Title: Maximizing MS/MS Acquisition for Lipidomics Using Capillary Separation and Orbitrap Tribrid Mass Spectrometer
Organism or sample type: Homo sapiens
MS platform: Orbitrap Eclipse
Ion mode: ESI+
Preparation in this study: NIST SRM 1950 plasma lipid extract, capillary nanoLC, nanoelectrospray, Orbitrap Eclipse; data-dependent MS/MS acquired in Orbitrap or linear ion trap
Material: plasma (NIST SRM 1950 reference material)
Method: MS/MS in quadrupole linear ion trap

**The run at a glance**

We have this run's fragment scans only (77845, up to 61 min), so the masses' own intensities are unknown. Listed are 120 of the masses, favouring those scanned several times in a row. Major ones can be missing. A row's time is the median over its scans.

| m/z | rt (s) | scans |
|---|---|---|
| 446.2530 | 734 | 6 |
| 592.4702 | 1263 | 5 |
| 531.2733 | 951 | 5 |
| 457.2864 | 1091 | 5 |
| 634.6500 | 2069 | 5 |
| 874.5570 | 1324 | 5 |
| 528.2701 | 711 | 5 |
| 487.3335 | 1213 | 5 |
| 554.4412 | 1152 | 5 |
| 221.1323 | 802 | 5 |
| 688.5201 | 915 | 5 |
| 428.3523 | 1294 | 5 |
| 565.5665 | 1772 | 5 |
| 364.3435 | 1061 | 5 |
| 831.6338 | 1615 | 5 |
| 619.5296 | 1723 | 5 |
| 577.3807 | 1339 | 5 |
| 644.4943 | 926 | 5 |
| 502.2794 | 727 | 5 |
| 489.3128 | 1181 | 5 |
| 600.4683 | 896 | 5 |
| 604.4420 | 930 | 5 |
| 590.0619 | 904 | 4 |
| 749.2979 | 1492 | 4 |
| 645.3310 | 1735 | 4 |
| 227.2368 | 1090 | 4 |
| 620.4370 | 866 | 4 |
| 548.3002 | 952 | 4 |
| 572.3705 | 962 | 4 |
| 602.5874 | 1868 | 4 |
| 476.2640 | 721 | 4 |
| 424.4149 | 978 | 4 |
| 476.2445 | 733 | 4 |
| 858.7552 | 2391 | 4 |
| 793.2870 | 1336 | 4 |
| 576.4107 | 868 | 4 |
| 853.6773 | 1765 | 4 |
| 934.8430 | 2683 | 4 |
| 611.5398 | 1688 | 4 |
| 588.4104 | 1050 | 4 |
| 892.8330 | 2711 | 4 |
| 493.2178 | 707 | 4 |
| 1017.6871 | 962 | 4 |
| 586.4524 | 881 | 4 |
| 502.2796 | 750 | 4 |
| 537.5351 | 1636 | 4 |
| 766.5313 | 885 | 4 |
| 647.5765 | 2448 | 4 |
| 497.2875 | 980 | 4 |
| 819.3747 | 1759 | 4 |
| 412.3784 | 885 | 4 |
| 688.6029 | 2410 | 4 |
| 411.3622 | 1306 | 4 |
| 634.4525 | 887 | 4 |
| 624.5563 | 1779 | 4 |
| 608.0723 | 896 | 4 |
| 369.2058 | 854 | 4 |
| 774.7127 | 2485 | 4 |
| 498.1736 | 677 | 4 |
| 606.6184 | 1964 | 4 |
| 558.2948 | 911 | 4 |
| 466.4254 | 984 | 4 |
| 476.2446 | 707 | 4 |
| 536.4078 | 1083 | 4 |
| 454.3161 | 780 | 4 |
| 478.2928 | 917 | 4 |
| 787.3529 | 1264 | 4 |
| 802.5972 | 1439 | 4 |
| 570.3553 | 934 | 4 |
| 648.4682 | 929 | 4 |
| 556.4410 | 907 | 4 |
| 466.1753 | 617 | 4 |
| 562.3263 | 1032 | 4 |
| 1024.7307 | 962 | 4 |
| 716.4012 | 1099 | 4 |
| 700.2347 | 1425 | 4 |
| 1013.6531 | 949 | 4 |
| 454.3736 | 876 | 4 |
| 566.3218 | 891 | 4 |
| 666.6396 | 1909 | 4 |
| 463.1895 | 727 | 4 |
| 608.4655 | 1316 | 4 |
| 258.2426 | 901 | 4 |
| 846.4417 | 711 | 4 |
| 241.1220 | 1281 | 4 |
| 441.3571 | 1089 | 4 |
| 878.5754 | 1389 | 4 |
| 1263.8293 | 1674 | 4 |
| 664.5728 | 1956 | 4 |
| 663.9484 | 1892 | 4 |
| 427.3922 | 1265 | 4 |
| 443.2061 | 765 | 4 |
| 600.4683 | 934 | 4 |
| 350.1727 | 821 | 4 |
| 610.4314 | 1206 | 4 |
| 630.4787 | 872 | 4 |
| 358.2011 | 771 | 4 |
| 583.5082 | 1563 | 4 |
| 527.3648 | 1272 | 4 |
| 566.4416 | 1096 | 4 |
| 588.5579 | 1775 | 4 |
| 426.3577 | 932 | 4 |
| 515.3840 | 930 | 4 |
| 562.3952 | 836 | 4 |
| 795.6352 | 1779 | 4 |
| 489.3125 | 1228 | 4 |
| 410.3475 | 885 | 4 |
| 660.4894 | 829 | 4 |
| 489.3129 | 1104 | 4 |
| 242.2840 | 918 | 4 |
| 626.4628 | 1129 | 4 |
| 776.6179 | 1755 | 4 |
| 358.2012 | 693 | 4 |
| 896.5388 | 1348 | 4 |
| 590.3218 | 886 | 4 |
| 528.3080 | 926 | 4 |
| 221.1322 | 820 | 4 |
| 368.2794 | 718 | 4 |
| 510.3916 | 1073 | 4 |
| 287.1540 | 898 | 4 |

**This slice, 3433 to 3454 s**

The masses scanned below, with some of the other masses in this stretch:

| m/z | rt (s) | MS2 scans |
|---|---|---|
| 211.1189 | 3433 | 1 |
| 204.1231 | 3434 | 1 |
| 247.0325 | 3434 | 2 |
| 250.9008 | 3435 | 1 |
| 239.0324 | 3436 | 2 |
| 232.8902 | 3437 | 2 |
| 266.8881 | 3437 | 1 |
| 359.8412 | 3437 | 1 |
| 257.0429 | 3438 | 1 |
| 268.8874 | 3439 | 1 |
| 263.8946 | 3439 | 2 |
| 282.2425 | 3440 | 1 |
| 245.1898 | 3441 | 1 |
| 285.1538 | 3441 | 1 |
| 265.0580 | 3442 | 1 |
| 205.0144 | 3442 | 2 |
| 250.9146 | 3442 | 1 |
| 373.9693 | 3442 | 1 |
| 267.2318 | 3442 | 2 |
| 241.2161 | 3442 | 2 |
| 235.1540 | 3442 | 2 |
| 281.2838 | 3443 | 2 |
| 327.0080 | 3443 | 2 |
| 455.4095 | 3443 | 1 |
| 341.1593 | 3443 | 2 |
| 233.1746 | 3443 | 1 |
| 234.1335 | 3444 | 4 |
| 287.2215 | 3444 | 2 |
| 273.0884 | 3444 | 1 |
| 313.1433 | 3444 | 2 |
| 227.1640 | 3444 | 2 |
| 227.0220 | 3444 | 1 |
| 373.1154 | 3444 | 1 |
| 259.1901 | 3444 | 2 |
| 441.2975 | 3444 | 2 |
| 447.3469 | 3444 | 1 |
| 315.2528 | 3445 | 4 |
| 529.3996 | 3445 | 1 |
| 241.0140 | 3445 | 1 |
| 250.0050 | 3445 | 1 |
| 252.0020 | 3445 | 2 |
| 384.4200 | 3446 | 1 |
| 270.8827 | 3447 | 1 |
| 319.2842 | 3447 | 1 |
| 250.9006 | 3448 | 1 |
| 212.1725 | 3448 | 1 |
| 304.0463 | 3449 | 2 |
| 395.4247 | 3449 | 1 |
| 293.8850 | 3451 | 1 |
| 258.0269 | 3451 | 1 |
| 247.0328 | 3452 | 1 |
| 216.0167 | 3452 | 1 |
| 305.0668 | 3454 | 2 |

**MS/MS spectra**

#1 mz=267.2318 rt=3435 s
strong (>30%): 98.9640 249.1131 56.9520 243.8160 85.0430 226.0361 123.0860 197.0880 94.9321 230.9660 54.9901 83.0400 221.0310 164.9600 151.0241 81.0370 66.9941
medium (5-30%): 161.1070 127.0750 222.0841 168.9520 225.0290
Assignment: Ion formula probably C17H31O2+. Some main peaks are unassigned, so the spectrum may be mixed.

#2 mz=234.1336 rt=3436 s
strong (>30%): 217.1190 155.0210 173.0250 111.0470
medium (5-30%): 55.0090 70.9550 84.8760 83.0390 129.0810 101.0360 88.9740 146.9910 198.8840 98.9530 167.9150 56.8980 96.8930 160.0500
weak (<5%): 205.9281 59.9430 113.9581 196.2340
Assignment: Ion formula probably C10H20NO5+. Some main peaks are unassigned, so the spectrum may be mixed.

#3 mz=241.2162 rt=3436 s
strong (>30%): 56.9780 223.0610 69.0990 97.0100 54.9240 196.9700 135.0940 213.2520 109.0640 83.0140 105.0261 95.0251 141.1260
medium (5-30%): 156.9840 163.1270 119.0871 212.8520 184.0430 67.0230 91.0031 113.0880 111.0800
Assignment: Ion formula probably C15H29O2+. Some main peaks are unassigned, so the spectrum may be mixed.

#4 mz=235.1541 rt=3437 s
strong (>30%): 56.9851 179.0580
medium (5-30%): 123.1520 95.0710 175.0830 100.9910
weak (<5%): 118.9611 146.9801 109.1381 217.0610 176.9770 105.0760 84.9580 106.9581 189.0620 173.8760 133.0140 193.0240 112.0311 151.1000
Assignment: Ion formula C11H23O5+; adduct and structure open. A better scan would help confirm this.

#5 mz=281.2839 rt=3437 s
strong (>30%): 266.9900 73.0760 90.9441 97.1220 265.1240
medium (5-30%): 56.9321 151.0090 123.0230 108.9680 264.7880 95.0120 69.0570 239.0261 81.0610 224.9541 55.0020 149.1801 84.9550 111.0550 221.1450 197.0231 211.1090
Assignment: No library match. No formula scored well.

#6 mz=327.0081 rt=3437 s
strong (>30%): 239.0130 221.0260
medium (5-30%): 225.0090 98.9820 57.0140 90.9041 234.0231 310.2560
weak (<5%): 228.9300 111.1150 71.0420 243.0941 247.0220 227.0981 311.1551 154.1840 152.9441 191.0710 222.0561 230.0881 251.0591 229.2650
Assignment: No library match. Candidate ion formulas, none certain: C14H12ClO5S+, score 0.14.

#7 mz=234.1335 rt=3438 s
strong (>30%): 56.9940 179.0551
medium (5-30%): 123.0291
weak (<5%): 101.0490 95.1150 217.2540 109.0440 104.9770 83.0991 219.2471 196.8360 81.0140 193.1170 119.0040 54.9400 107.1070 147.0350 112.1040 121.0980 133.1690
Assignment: Ion formula probably C10H20NO5+. This ion alone may not settle the call. Some main peaks are unassigned, so the spectrum may be mixed.

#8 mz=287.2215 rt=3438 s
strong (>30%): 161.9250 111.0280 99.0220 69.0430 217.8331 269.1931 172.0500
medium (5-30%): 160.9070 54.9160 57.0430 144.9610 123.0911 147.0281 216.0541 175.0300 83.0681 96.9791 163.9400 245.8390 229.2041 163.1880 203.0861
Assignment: Ion formula probably C16H31O4+. A better scan would help confirm this. Some main peaks are unassigned, so the spectrum may be mixed.

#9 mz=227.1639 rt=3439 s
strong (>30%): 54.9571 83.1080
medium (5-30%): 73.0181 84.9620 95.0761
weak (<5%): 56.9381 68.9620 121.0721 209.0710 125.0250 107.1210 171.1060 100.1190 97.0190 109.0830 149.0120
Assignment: Ion formula C13H23O3+; adduct and structure open. A better scan would help confirm this. Some main peaks are unassigned, so the spectrum may be mixed.

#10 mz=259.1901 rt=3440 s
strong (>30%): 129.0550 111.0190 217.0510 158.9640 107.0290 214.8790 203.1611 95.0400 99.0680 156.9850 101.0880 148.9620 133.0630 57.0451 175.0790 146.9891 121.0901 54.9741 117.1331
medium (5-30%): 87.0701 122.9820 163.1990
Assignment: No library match. No formula scored well.

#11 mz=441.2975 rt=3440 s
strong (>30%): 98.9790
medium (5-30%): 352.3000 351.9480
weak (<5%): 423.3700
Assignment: Ion formula probably C21H46O7P+. Some main peaks are unassigned, so the spectrum may be mixed.

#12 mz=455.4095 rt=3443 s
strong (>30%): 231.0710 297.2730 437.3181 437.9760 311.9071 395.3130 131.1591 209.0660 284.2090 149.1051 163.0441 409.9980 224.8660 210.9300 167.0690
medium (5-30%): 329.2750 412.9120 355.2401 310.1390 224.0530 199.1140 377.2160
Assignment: Ion formula probably C28H55O4+. This ion alone may not settle the call. Some main peaks are unassigned, so the spectrum may be mixed.

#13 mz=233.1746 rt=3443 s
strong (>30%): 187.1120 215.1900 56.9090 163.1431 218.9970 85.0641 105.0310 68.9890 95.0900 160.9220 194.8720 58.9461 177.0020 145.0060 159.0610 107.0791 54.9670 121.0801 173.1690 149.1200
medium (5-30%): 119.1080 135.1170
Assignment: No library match. No formula scored well.

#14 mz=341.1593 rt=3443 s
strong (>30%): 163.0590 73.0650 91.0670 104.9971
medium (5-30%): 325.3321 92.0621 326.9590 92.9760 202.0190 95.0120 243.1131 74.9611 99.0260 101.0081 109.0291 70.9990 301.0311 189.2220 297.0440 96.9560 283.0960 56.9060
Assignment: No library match. No formula scored well.

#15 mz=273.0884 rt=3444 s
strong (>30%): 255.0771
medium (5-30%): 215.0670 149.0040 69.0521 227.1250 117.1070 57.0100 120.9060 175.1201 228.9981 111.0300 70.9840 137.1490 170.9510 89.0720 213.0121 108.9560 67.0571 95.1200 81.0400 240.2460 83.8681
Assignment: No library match. Candidate ion formulas, none certain: C12H18O5P+, score 0.16. Losses from the precursor: H2O to 255.0771.

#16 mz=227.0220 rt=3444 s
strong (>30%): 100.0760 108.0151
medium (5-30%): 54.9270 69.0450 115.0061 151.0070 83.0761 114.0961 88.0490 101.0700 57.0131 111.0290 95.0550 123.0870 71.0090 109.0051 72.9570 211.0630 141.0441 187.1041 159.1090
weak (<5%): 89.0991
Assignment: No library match. No formula scored well.

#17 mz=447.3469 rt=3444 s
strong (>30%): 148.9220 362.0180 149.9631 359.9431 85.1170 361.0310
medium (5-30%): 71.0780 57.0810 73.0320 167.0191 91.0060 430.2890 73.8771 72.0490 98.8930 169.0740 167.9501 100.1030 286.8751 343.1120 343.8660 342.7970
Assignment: Ion formula probably C28H47O4+. Some main peaks are unassigned, so the spectrum may be mixed.

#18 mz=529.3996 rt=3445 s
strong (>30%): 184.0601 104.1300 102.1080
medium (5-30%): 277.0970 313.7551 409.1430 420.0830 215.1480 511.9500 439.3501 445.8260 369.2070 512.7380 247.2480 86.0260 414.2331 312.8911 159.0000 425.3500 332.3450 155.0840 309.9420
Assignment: Ion formula probably C32H53N2O4+.

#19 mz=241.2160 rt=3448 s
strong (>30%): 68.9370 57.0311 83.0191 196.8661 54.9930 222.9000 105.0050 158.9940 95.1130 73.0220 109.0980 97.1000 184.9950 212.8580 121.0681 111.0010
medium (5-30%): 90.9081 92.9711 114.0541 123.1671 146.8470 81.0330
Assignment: Ion formula probably C15H29O2+. A better scan would help confirm this. Some main peaks are unassigned, so the spectrum may be mixed.

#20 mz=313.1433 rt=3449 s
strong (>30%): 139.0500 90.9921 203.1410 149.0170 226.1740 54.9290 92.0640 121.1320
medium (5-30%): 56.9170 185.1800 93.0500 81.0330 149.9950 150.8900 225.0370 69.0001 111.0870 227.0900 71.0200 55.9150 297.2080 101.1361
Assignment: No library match. No formula scored well.

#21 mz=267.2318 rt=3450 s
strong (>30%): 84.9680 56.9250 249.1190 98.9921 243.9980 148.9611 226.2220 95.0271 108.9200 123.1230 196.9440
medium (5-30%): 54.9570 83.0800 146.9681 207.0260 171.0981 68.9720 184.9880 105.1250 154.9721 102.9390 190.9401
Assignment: Ion formula probably C17H31O2+. Some main peaks are unassigned, so the spectrum may be mixed.

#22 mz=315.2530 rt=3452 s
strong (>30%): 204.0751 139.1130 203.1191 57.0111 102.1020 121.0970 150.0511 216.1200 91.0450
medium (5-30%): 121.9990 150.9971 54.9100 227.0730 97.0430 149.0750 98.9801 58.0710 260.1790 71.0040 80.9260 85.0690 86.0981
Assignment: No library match. No formula scored well.

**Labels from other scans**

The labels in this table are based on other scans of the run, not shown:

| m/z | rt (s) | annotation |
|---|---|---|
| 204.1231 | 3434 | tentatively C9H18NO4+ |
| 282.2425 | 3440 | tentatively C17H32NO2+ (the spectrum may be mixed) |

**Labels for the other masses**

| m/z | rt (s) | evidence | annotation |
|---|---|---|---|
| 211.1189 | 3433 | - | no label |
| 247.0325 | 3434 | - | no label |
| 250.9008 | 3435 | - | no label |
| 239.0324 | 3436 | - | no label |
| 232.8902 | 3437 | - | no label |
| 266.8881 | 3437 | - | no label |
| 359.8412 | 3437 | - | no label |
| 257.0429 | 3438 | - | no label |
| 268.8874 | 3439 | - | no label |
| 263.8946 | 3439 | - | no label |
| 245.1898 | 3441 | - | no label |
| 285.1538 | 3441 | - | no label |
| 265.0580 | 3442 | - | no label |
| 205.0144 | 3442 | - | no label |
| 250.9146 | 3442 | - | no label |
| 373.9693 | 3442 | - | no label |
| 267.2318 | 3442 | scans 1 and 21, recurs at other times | tentatively C17H31O2+ (the spectrum may be mixed) (perhaps background, or a peak's tail) |
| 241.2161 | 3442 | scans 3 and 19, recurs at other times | tentatively C15H29O2+ (the spectrum may be mixed) (perhaps background, or a peak's tail) |
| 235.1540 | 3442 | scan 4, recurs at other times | probably C11H23O5+ (perhaps background, or a peak's tail) |
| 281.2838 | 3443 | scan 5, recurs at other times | no label (perhaps background, or a peak's tail) |
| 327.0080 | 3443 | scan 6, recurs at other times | no label (perhaps background, or a peak's tail) |
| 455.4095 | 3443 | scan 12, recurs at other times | tentatively C28H55O4+ (the spectrum may be mixed) (perhaps background, or a peak's tail) |
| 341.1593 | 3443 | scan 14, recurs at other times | no label (perhaps background, or a peak's tail) |
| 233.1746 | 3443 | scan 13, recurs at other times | no label (perhaps background, or a peak's tail) |
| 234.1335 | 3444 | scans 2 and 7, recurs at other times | tentatively C10H20NO5+ (the spectrum may be mixed) (perhaps background, or a peak's tail) |
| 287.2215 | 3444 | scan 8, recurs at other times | tentatively C16H31O4+ (the spectrum may be mixed) (perhaps background, or a peak's tail) |
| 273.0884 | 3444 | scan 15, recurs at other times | no label (perhaps background, or a peak's tail) |
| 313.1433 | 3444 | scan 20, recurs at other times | no label (perhaps background, or a peak's tail) |
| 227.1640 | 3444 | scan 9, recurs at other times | probably C13H23O3+ (the spectrum may be mixed) (perhaps background, or a peak's tail) |
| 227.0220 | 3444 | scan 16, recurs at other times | no label (perhaps background, or a peak's tail) |
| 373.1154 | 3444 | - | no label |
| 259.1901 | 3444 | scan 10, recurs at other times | no label (perhaps background, or a peak's tail) |
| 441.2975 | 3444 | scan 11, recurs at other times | tentatively C21H46O7P+ (the spectrum may be mixed) (perhaps background, or a peak's tail) |
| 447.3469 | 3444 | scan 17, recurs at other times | tentatively C28H47O4+ (the spectrum may be mixed) (perhaps background, or a peak's tail) |
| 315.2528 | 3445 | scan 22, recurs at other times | no label (perhaps background, or a peak's tail) |
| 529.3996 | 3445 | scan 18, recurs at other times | tentatively C32H53N2O4+ (perhaps background, or a peak's tail) |
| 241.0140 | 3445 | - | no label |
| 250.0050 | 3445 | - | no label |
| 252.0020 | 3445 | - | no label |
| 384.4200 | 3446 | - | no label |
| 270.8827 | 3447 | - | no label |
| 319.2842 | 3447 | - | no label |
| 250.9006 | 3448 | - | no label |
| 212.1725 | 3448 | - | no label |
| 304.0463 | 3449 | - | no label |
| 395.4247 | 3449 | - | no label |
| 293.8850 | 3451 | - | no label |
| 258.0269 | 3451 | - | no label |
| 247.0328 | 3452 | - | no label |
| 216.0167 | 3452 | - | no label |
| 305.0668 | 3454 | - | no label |